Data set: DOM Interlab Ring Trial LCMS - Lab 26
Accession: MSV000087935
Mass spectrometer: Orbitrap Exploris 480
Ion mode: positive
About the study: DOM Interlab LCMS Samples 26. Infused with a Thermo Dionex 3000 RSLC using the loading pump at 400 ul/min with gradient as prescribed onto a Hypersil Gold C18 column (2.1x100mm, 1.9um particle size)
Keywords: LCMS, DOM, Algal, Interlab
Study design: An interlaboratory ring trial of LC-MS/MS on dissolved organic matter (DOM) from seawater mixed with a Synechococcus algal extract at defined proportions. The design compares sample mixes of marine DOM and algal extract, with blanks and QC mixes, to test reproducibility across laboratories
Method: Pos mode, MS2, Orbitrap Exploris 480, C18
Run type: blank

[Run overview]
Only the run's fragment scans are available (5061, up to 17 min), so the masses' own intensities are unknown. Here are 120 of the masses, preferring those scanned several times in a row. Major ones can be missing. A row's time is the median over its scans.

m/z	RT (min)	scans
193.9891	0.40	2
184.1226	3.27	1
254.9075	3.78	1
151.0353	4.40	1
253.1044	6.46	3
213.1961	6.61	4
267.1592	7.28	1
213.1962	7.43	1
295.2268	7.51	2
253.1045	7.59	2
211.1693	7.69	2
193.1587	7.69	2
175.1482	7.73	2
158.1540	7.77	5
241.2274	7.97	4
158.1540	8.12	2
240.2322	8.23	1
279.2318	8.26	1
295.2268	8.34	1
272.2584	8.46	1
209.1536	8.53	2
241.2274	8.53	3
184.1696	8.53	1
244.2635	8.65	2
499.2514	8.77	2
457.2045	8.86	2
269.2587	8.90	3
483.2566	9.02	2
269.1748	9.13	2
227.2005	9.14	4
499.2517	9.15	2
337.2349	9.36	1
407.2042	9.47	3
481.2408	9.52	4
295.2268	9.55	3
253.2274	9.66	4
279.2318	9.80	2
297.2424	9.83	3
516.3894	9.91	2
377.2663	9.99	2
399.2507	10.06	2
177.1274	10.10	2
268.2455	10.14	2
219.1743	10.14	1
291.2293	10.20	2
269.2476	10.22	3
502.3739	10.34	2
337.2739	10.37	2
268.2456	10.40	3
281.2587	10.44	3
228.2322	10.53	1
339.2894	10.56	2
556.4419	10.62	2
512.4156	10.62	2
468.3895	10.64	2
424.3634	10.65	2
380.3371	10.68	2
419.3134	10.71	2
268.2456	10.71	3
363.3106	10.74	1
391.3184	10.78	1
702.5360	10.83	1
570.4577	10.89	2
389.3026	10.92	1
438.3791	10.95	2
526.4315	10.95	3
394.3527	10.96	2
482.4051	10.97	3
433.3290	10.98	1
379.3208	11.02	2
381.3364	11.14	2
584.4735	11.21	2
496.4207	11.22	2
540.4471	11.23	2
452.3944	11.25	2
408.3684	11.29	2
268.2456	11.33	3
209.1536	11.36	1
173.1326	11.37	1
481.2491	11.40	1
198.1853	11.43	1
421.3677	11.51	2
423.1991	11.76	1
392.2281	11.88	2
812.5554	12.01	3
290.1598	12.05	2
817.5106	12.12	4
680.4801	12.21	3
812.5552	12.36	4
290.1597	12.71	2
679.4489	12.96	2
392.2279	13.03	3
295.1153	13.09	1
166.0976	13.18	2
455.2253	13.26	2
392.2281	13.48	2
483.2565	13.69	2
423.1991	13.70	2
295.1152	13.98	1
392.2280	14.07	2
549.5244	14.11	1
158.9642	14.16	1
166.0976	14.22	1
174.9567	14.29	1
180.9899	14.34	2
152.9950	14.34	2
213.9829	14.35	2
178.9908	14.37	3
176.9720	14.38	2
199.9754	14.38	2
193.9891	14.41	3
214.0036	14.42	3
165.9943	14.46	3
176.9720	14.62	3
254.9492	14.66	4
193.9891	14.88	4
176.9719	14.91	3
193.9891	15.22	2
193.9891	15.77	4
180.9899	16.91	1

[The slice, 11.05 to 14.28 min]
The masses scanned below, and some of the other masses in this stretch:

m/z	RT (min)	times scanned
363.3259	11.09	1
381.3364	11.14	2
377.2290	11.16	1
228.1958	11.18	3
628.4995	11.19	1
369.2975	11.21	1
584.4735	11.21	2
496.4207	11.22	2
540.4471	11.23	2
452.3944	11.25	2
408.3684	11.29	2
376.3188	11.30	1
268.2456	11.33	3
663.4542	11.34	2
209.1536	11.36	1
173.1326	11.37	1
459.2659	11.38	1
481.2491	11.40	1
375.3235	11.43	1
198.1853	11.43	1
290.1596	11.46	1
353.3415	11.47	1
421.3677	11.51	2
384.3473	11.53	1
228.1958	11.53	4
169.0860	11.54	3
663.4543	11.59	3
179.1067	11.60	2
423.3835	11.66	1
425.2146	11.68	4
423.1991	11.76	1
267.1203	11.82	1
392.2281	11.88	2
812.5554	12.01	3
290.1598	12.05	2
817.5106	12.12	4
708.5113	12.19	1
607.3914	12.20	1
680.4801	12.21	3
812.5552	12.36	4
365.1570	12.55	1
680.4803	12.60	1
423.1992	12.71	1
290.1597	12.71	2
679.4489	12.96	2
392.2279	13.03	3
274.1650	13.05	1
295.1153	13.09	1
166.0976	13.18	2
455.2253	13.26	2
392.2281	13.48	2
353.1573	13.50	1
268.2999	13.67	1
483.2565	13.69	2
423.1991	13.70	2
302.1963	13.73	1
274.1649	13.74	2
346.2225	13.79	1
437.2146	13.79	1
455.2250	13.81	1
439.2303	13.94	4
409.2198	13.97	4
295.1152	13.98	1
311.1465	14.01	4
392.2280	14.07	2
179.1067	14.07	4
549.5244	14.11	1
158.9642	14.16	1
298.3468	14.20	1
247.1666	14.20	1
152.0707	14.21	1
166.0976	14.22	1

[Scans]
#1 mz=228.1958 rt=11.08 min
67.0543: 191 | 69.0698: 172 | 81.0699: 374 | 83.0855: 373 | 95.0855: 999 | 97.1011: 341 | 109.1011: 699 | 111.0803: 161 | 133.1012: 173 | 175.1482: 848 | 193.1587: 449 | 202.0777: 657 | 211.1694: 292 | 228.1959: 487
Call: Composition C13H26NO2+; not identified further. Likely class: Fatty Acyls.
Peak assignments: 228.1959 C13H26NO2+ (precursor); 211.1694 C13H23O2+ loss of NH3; 193.1587 C13H21O+ loss of H2O + NH3; 175.1482 C13H19+ loss of 2 H2O + NH3; 133.1012 C10H13+; 111.0803 C7H11O+ loss of C6H15NO; 109.1011 C8H13+ loss of C5H13NO2; 97.1011 C7H13+ loss of C6H13NO2; 95.0855 C7H11+ loss of C6H15NO2; 83.0855 C6H11+ loss of C7H15NO2; 81.0699 C6H9+ loss of C7H17NO2; 69.0698 C5H9+ loss of C8H17NO2; 67.0543 C5H7+ loss of C8H19NO2

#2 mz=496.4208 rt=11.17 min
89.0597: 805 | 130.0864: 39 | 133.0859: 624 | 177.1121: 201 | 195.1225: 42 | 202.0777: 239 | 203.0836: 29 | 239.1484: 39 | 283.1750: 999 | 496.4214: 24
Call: C26H58NO7+; most likely C26H54O7 as [M+NH4]+. No structure assigned. Likely class: Organooxygen compounds.
Peak assignments: 496.4214 C26H58NO7+ (precursor); 283.1750 C12H27O7+; 195.1225 C8H19O5+

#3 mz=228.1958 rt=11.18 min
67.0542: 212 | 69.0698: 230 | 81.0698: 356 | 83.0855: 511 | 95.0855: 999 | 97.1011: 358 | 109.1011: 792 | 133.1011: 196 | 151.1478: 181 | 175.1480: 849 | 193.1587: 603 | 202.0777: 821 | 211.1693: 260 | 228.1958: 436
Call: Composition C13H26NO2+; not identified further.
Peak assignments: 228.1958 C13H26NO2+ (precursor); 211.1693 C13H23O2+ loss of NH3; 193.1587 C13H21O+ loss of H2O + NH3; 175.1480 C13H19+ loss of 2 H2O + NH3; 151.1478 C11H19+ loss of C2H7NO2; 133.1011 C10H13+; 109.1011 C8H13+ loss of C5H13NO2; 97.1011 C7H13+ loss of C6H13NO2; 95.0855 C7H11+ loss of C6H15NO2; 83.0855 C6H11+ loss of C7H15NO2; 81.0698 C6H9+ loss of C7H17NO2; 69.0698 C5H9+ loss of C8H17NO2; 67.0542 C5H7+ loss of C8H19NO2

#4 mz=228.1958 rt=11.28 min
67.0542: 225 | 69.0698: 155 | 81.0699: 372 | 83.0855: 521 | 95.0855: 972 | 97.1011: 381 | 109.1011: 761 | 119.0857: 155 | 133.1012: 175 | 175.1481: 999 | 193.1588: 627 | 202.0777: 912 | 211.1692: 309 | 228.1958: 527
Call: Composition C13H26NO2+; not identified further.
Peak assignments: 228.1958 C13H26NO2+ (precursor); 211.1692 C13H23O2+ loss of NH3; 193.1588 C13H21O+ loss of H2O + NH3; 175.1481 C13H19+ loss of 2 H2O + NH3; 133.1012 C10H13+; 119.0857 C9H11+; 109.1011 C8H13+ loss of C5H13NO2; 97.1011 C7H13+ loss of C6H13NO2; 95.0855 C7H11+ loss of C6H15NO2; 83.0855 C6H11+ loss of C7H15NO2; 81.0699 C6H9+ loss of C7H17NO2; 69.0698 C5H9+ loss of C8H17NO2; 67.0542 C5H7+ loss of C8H19NO2

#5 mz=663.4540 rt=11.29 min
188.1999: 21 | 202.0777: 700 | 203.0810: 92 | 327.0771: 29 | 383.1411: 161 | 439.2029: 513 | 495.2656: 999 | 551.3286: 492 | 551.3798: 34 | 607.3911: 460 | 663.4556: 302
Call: C42H63O4P, [M+H]+: Tris(2,4-di-tert-butylphenyl)phosphate or an isomer (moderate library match). CC(C)(C)c1ccc(OP(=O)(Oc2ccc(C(C)(C)C)cc2C(C)(C)C)Oc2ccc(C(C)(C)C)cc2C(C)(C)C)c(C(C)(C)C)c1. Compound class: Organic phosphoric acids and derivatives.
Peak assignments: 663.4556 C42H64O4P+ (precursor); 607.3911 C38H56O4P+ loss of C4H8; 551.3286 C34H48O4P+ loss of C8H16; 495.2656 C30H40O4P+ loss of C12H24; 439.2029 C26H32O4P+; 383.1411 C22H24O4P+

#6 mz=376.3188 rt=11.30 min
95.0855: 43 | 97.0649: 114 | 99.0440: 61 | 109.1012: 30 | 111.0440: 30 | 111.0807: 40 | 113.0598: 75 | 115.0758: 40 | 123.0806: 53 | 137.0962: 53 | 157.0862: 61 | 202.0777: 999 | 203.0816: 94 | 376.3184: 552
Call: Tentative composition C22H43NNaO2+. This ion alone may not settle the call.

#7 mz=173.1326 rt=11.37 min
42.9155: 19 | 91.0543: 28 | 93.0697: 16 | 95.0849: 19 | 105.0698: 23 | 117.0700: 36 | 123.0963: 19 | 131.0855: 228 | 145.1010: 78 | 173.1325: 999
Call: Composition C13H17+; not identified further.
Peak assignments: 173.1325 C13H17+ (precursor); 145.1010 C11H13+ loss of C2H4; 131.0855 C10H11+ loss of C3H6; 117.0700 C9H9+ loss of C4H8; 105.0698 C8H9+ loss of C5H8; 95.0849 C7H11+ loss of C6H6; 93.0697 C7H9+ loss of C6H8; 91.0543 C7H7+ loss of C6H10

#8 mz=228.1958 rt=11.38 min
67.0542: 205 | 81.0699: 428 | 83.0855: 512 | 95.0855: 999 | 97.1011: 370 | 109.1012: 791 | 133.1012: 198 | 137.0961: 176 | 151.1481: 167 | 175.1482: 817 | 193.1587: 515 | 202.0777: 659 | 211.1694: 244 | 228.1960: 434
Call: Composition C13H26NO2+; not identified further. Likely class: Fatty Acyls.
Peak assignments: 228.1960 C13H26NO2+ (precursor); 211.1694 C13H23O2+ loss of NH3; 193.1587 C13H21O+ loss of H2O + NH3; 175.1482 C13H19+ loss of 2 H2O + NH3; 151.1481 C11H19+ loss of C2H7NO2; 133.1012 C10H13+; 109.1012 C8H13+ loss of C5H13NO2; 97.1011 C7H13+ loss of C6H13NO2; 95.0855 C7H11+ loss of C6H15NO2; 83.0855 C6H11+ loss of C7H15NO2; 81.0699 C6H9+ loss of C7H17NO2; 67.0542 C5H7+ loss of C8H19NO2

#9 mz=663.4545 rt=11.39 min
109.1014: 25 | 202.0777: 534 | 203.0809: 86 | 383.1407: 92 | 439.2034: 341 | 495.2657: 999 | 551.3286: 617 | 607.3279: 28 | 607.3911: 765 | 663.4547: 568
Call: Tentative: Tris(2,4-di-tert-butylphenyl)phosphate (C42H63O4P, [M+H]+), CC(C)(C)c1ccc(OP(=O)(Oc2ccc(C(C)(C)C)cc2C(C)(C)C)Oc2ccc(C(C)(C)C)cc2C(C)(C)C)c(C(C)(C)C)c1, or a close isomer. Class: Organic acids and derivatives > Organic phosphoric acids and derivatives.
Peak assignments: 663.4547 C42H64O4P+ (precursor); 607.3911 C38H56O4P+ loss of C4H8; 551.3286 C34H48O4P+ loss of C8H16; 495.2657 C30H40O4P+ loss of C12H24; 439.2034 C26H32O4P+; 383.1407 C22H24O4P+

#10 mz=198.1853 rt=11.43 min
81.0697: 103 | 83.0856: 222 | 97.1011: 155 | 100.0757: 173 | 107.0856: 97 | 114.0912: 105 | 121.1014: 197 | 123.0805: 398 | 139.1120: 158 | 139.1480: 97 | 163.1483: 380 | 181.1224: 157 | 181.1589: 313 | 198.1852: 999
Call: Composition C12H24NO+; not identified further.
Peak assignments: 198.1852 C12H24NO+ (precursor); 181.1589 C12H21O+ loss of NH3; 163.1483 C12H19+ loss of H2O + NH3; 139.1480 C10H19+ loss of C2H5NO; 139.1120 C9H15O+ loss of C3H9N; 121.1014 C9H13+; 114.0912 C6H12NO+ loss of C6H12; 107.0856 C8H11+; 100.0757 C5H10NO+ loss of C7H14; 97.1011 C7H13+ loss of C5H11NO; 83.0856 C6H11+ loss of C6H13NO; 81.0697 C6H9+ loss of C6H15NO

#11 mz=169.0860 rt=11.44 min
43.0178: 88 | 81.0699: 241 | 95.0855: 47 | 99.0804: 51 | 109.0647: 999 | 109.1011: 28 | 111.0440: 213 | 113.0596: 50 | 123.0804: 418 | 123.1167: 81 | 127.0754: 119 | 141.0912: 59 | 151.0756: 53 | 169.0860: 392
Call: Composition C9H13O3+; not identified further.
Peak assignments: 169.0860 C9H13O3+ (precursor); 151.0756 C9H11O2+ loss of H2O; 141.0912 C8H13O2+ loss of CO; 127.0754 C7H11O2+ loss of C2H2O; 113.0596 C6H9O2+ loss of C3H4O; 111.0440 C6H7O2+ loss of C3H6O; 109.0647 C7H9O+ loss of C2H4O2; 99.0804 C6H11O+ loss of C3H2O2; 95.0855 C7H11+ loss of C2H2O3; 81.0699 C6H9+ loss of C3H4O3; 43.0178 C2H3O+ loss of C7H10O2

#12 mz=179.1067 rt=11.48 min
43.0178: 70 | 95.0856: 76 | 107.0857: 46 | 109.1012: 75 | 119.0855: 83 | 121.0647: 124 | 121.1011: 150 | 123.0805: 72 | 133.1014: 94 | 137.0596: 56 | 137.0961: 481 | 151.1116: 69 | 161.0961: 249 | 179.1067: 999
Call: Composition C11H15O2+; not identified further. Likely class: Organooxygen compounds.
Peak assignments: 179.1067 C11H15O2+ (precursor); 161.0961 C11H13O+ loss of H2O; 151.1116 C10H15O+ loss of CO; 137.0961 C9H13O+ loss of C2H2O; 137.0596 C8H9O2+ loss of C3H6; 133.1014 C10H13+ loss of CH2O2; 121.1011 C9H13+ loss of C2H2O2; 121.0647 C8H9O+ loss of C3H6O; 119.0855 C9H11+ loss of C2H4O2; 109.1012 C8H13+ loss of C3H2O2; 107.0857 C8H11+ loss of C3H4O2; 95.0856 C7H11+ loss of C4H4O2; 43.0178 C2H3O+ loss of C9H12O

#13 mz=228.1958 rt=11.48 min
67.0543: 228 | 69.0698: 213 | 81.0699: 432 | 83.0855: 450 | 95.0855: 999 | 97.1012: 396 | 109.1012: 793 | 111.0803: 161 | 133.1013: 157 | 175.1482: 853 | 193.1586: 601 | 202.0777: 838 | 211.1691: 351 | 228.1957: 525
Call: Composition C13H26NO2+; not identified further.
Peak assignments: 228.1957 C13H26NO2+ (precursor); 211.1691 C13H23O2+ loss of NH3; 193.1586 C13H21O+ loss of H2O + NH3; 175.1482 C13H19+ loss of 2 H2O + NH3; 133.1013 C10H13+; 111.0803 C7H11O+ loss of C6H15NO; 109.1012 C8H13+ loss of C5H13NO2; 97.1012 C7H13+ loss of C6H13NO2; 95.0855 C7H11+ loss of C6H15NO2; 83.0855 C6H11+ loss of C7H15NO2; 81.0699 C6H9+ loss of C7H17NO2; 69.0698 C5H9+ loss of C8H17NO2; 67.0543 C5H7+ loss of C8H19NO2

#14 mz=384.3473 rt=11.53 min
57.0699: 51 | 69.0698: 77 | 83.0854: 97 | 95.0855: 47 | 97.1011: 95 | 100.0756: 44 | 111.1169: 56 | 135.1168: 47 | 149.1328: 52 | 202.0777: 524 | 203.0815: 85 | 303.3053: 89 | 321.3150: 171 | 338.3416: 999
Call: C23H46NO3+; most likely C23H45NO3 as [M+H]+. No structure assigned.
Peak assignments: 338.3416 C22H44NO+ loss of CH2O2; 321.3150 C22H41O+ loss of CH5NO2; 303.3053 C22H39+; 149.1328 C11H17+; 135.1168 C10H15+; 111.1169 C8H15+; 100.0756 C5H10NO+; 97.1011 C7H13+; 95.0855 C7H11+; 83.0854 C6H11+; 69.0698 C5H9+; 57.0699 C4H9+

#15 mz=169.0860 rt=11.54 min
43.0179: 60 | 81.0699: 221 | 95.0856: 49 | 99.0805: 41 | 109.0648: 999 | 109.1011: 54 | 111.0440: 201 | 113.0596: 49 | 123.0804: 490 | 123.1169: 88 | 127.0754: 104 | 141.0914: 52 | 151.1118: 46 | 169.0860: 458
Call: C9H13O3+; most likely C9H12O3 as [M+H]+. No structure assigned.
Ranked candidates for C9H12O3 [M+H]+: 3-methyl-2-(3-oxobutyl)-2H-furan-5-one, CC(=O)CCC1OC(=O)C=C1C 0.27; 3,5-dimethyl-5-(2-oxopropyl)furan-2-one, CC(=O)CC1(C)C=C(C)C(=O)O1 0.14; CC(=O)CCC1=C(C)COC1=O (in silico) 0.05; something else 0.54
Peak assignments: 169.0860 C9H13O3+ (precursor); 141.0914 C8H13O2+ loss of CO; 127.0754 C7H11O2+ loss of C2H2O; 113.0596 C6H9O2+ loss of C3H4O; 111.0440 C6H7O2+ loss of C3H6O; 109.0648 C7H9O+ loss of C2H4O2; 99.0805 C6H11O+ loss of C3H2O2; 95.0856 C7H11+ loss of C2H2O3; 81.0699 C6H9+ loss of C3H4O3; 43.0179 C2H3O+ loss of C7H10O2

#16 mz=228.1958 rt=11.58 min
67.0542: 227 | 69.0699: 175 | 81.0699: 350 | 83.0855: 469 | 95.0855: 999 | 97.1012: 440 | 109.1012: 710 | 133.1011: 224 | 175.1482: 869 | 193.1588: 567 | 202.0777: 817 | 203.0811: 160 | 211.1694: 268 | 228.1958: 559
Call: Composition C13H26NO2+; not identified further. Likely class: Fatty Acyls.
Peak assignments: 228.1958 C13H26NO2+ (precursor); 211.1694 C13H23O2+ loss of NH3; 193.1588 C13H21O+ loss of H2O + NH3; 175.1482 C13H19+ loss of 2 H2O + NH3; 133.1011 C10H13+; 109.1012 C8H13+ loss of C5H13NO2; 97.1012 C7H13+ loss of C6H13NO2; 95.0855 C7H11+ loss of C6H15NO2; 83.0855 C6H11+ loss of C7H15NO2; 81.0699 C6H9+ loss of C7H17NO2; 69.0699 C5H9+ loss of C8H17NO2; 67.0542 C5H7+ loss of C8H19NO2

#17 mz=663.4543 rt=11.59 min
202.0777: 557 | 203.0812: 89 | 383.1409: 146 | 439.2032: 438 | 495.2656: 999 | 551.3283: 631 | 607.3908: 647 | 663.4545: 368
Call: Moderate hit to Tris(2,4-di-tert-butylphenyl)phosphate, CC(C)(C)c1ccc(OP(=O)(Oc2ccc(C(C)(C)C)cc2C(C)(C)C)Oc2ccc(C(C)(C)C)cc2C(C)(C)C)c(C(C)(C)C)c1; C42H63O4P as [M+H]+. The formula is firmer than the structure. (Organic acids and derivatives > Organic phosphoric acids and derivatives).
Peak assignments: 663.4545 C42H64O4P+ (precursor); 607.3908 C38H56O4P+ loss of C4H8; 551.3283 C34H48O4P+ loss of C8H16; 495.2656 C30H40O4P+ loss of C12H24; 439.2032 C26H32O4P+; 383.1409 C22H24O4P+

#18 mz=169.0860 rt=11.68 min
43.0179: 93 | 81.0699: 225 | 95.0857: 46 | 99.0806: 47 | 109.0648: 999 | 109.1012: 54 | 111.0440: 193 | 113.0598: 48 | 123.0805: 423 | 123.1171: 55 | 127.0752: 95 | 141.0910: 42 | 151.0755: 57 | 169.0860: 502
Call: C9H13O3+; most likely C9H12O3 as [M+H]+. No structure assigned.
Ranked candidates for C9H12O3 [M+H]+: 3-methyl-2-(3-oxobutyl)-2H-furan-5-one, CC(=O)CCC1OC(=O)C=C1C 0.27; 3,5-dimethyl-5-(2-oxopropyl)furan-2-one, CC(=O)CC1(C)C=C(C)C(=O)O1 0.14; CC(=O)CCC1=C(C)COC1=O (in silico) 0.05; something else 0.54
Peak assignments: 169.0860 C9H13O3+ (precursor); 151.0755 C9H11O2+ loss of H2O; 141.0910 C8H13O2+ loss of CO; 127.0752 C7H11O2+ loss of C2H2O; 113.0598 C6H9O2+ loss of C3H4O; 111.0440 C6H7O2+ loss of C3H6O; 109.0648 C7H9O+ loss of C2H4O2; 99.0806 C6H11O+ loss of C3H2O2; 95.0857 C7H11+ loss of C2H2O3; 81.0699 C6H9+ loss of C3H4O3; 43.0179 C2H3O+ loss of C7H10O2

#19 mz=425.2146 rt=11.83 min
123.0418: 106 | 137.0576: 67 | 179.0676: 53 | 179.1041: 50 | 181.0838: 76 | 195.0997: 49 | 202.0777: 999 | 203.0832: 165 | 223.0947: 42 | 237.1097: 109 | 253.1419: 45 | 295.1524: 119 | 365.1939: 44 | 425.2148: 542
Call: C20H34NaO8+; most likely C20H34O8 as [M+Na]+. No structure assigned.
Peak assignments: 425.2148 C20H34NaO8+ (precursor); 365.1939 C18H30NaO6+ loss of C2H4O2; 295.1524 C14H24NaO5+ loss of C6H10O3; 253.1419 C12H22NaO4+ loss of C8H12O4; 237.1097 C11H18NaO4+ loss of C9H16O4; 223.0947 C10H16NaO4+; 195.0997 C9H16NaO3+; 181.0838 C8H14NaO3+; 179.1041 C9H16NaO2+; 179.0676 C8H12NaO3+; 137.0576 C6H10NaO2+; 123.0418 C5H8NaO2+

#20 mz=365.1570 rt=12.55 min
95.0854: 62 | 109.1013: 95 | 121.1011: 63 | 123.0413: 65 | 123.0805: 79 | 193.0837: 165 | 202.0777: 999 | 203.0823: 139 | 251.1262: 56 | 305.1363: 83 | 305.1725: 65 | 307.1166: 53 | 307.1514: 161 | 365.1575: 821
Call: Fragments with one fitting formula: 121.1011 C9H13+, 109.1013 C8H13+, 95.0854 C7H11+.

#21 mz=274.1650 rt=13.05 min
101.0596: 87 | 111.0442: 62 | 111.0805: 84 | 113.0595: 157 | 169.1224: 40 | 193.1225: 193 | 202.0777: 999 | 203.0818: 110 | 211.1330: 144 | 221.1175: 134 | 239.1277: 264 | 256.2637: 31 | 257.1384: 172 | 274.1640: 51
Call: C13H24NO5+; most likely C13H20O5 as [M+NH4]+. No structure assigned.

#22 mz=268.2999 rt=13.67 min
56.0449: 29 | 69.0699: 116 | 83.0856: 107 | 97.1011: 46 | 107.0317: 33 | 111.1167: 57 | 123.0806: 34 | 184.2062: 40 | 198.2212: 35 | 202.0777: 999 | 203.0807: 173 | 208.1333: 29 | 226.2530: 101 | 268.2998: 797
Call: C18H38N+; most likely C18H37N as [M+H]+. No structure assigned.

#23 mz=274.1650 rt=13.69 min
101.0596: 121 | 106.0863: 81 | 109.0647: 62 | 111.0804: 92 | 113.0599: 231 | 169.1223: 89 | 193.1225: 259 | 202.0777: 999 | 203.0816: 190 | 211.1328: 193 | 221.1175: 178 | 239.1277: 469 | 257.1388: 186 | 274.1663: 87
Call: C13H24NO5+; most likely C13H20O5 as [M+NH4]+. No structure assigned.
Peak assignments: 274.1663 C13H24NO5+ (precursor); 257.1388 C13H21O5+ loss of NH3; 239.1277 C13H19O4+ loss of H2O + NH3; 221.1175 C13H17O3+ loss of 2 H2O + NH3; 211.1328 C12H19O3+ loss of CH5NO2; 193.1225 C12H17O2+; 169.1223 C10H17O2+ loss of C3H7NO3; 113.0599 C6H9O2+ loss of C7H15NO3; 111.0804 C7H11O+ loss of C6H13NO4; 109.0647 C7H9O+ loss of C6H15NO4; 101.0596 C5H9O2+ loss of C8H15NO3

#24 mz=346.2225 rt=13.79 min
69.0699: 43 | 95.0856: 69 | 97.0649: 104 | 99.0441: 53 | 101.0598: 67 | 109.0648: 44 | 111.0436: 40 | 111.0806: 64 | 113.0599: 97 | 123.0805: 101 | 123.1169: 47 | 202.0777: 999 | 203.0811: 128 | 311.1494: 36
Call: Tentative composition C17H32NO6+. The call may need more than this one scan. Some main peaks are unassigned, so the spectrum may be mixed.

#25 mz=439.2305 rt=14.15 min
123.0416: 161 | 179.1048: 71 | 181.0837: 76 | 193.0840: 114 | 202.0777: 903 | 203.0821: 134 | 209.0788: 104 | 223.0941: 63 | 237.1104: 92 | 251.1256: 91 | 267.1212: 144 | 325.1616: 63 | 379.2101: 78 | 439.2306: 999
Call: Tentative composition C21H36NaO8+.
Peak assignments: 439.2306 C21H36NaO8+ (precursor); 379.2101 C19H32NaO6+ loss of C2H4O2; 325.1616 C15H26NaO6+ loss of C6H10O2; 267.1212 C12H20NaO5+ loss of C9H16O3; 251.1256 C12H20NaO4+ loss of C9H16O4; 237.1104 C11H18NaO4+; 223.0941 C10H16NaO4+; 209.0788 C9H14NaO4+; 193.0840 C9H14NaO3+; 181.0837 C8H14NaO3+; 179.1048 C9H16NaO2+; 123.0416 C5H8NaO2+

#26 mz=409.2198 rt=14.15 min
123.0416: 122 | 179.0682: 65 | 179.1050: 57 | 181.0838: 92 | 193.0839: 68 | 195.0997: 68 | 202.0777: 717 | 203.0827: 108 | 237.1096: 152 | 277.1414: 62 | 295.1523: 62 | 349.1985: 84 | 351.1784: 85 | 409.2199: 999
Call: C20H34NaO7+; most likely C20H34O7 as [M+Na]+. No structure assigned.

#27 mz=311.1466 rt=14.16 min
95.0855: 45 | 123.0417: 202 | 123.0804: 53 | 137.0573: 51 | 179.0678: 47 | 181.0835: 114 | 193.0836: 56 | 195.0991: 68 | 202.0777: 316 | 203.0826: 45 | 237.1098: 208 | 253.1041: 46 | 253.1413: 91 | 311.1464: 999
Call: Tentative composition C14H24NaO6+.
Peak assignments: 311.1464 C14H24NaO6+ (precursor); 253.1413 C12H22NaO4+ loss of C2H2O2; 253.1041 C11H18NaO5+ loss of C3H6O; 237.1098 C11H18NaO4+ loss of C3H6O2; 195.0991 C9H16NaO3+ loss of C5H8O3; 193.0836 C9H14NaO3+ loss of C5H10O3; 181.0835 C8H14NaO3+ loss of C6H10O3; 179.0678 C8H12NaO3+ loss of C6H12O3; 137.0573 C6H10NaO2+ loss of C8H14O4; 123.0417 C5H8NaO2+ loss of C9H16O4; 95.0855 C7H11+

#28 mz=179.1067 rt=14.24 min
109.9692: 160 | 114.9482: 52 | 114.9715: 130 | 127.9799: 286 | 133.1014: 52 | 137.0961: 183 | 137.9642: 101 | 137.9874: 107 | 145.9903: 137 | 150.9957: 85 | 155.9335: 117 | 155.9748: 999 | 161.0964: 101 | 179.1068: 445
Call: Composition C11H15O2+; not identified further. Some main peaks are unassigned, so the spectrum may be mixed.

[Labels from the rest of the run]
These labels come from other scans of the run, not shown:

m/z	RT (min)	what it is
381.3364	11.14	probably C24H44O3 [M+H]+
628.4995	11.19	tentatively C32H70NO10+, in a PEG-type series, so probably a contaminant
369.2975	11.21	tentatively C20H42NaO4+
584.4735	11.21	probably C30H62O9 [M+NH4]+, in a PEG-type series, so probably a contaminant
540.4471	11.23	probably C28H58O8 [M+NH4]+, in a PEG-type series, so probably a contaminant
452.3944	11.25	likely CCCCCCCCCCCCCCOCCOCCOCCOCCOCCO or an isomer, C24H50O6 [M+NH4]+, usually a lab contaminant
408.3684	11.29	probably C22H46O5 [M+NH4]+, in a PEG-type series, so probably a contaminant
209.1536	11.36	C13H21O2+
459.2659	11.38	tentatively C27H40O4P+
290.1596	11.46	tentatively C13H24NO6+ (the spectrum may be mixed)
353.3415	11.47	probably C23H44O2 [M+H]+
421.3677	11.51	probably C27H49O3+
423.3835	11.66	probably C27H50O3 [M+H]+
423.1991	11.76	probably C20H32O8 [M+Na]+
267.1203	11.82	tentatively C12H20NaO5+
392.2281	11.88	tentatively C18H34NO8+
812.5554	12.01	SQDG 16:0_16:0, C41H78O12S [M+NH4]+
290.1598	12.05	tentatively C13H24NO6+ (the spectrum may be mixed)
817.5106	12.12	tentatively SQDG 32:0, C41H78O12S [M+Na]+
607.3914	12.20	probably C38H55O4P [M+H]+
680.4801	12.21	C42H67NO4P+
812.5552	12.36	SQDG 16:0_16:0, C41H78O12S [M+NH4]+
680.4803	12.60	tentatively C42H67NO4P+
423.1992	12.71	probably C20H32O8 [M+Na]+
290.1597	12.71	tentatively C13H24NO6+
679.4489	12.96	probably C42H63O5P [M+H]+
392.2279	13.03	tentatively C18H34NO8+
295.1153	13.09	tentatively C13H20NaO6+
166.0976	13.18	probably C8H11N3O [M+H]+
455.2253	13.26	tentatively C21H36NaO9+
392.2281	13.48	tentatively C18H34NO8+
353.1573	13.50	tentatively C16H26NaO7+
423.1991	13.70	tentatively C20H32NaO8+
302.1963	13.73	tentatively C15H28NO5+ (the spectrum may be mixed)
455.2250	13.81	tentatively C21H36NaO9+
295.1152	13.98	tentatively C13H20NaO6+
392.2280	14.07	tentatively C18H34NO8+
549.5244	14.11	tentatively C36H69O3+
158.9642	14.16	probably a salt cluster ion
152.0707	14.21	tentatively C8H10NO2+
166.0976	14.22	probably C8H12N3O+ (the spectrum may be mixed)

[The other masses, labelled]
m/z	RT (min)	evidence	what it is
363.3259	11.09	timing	probably [M+H-H2O]+ of the molecule that gives 381.3364 (C24H44O3)
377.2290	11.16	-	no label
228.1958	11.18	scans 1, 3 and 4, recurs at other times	C13H26NO2+ (perhaps background, or a peak's tail)
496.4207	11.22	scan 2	probably C26H54O7 [M+NH4]+, in a PEG-type series, so probably a contaminant
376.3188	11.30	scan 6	tentatively C22H43NNaO2+
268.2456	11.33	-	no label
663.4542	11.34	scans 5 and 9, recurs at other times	tentatively Tris(2,4-di-tert-butylphenyl)phosphate or an isomer, C42H63O4P [M+H]+, usually a lab contaminant (perhaps background, or a peak's tail)
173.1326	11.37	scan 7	C13H17+
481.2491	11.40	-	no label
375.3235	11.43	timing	probably [M+Na]+ of the molecule that gives 353.3415 (C23H44O2)
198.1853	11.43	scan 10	C12H24NO+
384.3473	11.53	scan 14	probably C23H45NO3 [M+H]+
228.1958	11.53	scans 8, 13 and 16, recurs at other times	C13H26NO2+ (perhaps background, or a peak's tail)
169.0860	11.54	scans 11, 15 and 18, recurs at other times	probably C9H12O3 [M+H]+ (perhaps background, or a peak's tail)
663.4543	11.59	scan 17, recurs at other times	tentatively Tris(2,4-di-tert-butylphenyl)phosphate or an isomer, C42H63O4P [M+H]+, usually a lab contaminant (perhaps background, or a peak's tail)
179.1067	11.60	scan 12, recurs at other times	C11H15O2+ (perhaps background, or a peak's tail)
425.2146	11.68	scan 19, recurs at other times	probably C20H34O8 [M+Na]+ (perhaps background, or a peak's tail)
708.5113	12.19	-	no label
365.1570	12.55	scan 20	no label
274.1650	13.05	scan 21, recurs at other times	probably C13H20O5 [M+NH4]+ (perhaps background, or a peak's tail)
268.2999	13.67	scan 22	probably C18H37N [M+H]+
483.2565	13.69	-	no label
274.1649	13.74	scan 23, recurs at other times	probably C13H20O5 [M+NH4]+ (perhaps background, or a peak's tail)
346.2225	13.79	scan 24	tentatively C17H32NO6+ (the spectrum may be mixed)
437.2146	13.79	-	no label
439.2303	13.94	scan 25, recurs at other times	tentatively C21H36NaO8+ (perhaps background, or a peak's tail)
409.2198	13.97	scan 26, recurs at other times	probably C20H34O7 [M+Na]+ (perhaps background, or a peak's tail)
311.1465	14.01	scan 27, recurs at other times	tentatively C14H24NaO6+ (perhaps background, or a peak's tail)
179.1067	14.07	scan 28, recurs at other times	probably C11H15O2+ (the spectrum may be mixed) (perhaps background, or a peak's tail)
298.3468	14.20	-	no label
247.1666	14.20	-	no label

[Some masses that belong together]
- At 11.14 min, 2 masses probably come from one molecule, C24H44O3: 381.3364 [M+H]+ and 363.3259 [M+H-H2O]+.
- At 11.47 min, 2 masses probably come from one molecule, C23H44O2: 353.3415 [M+H]+ and 375.3235 [M+Na]+.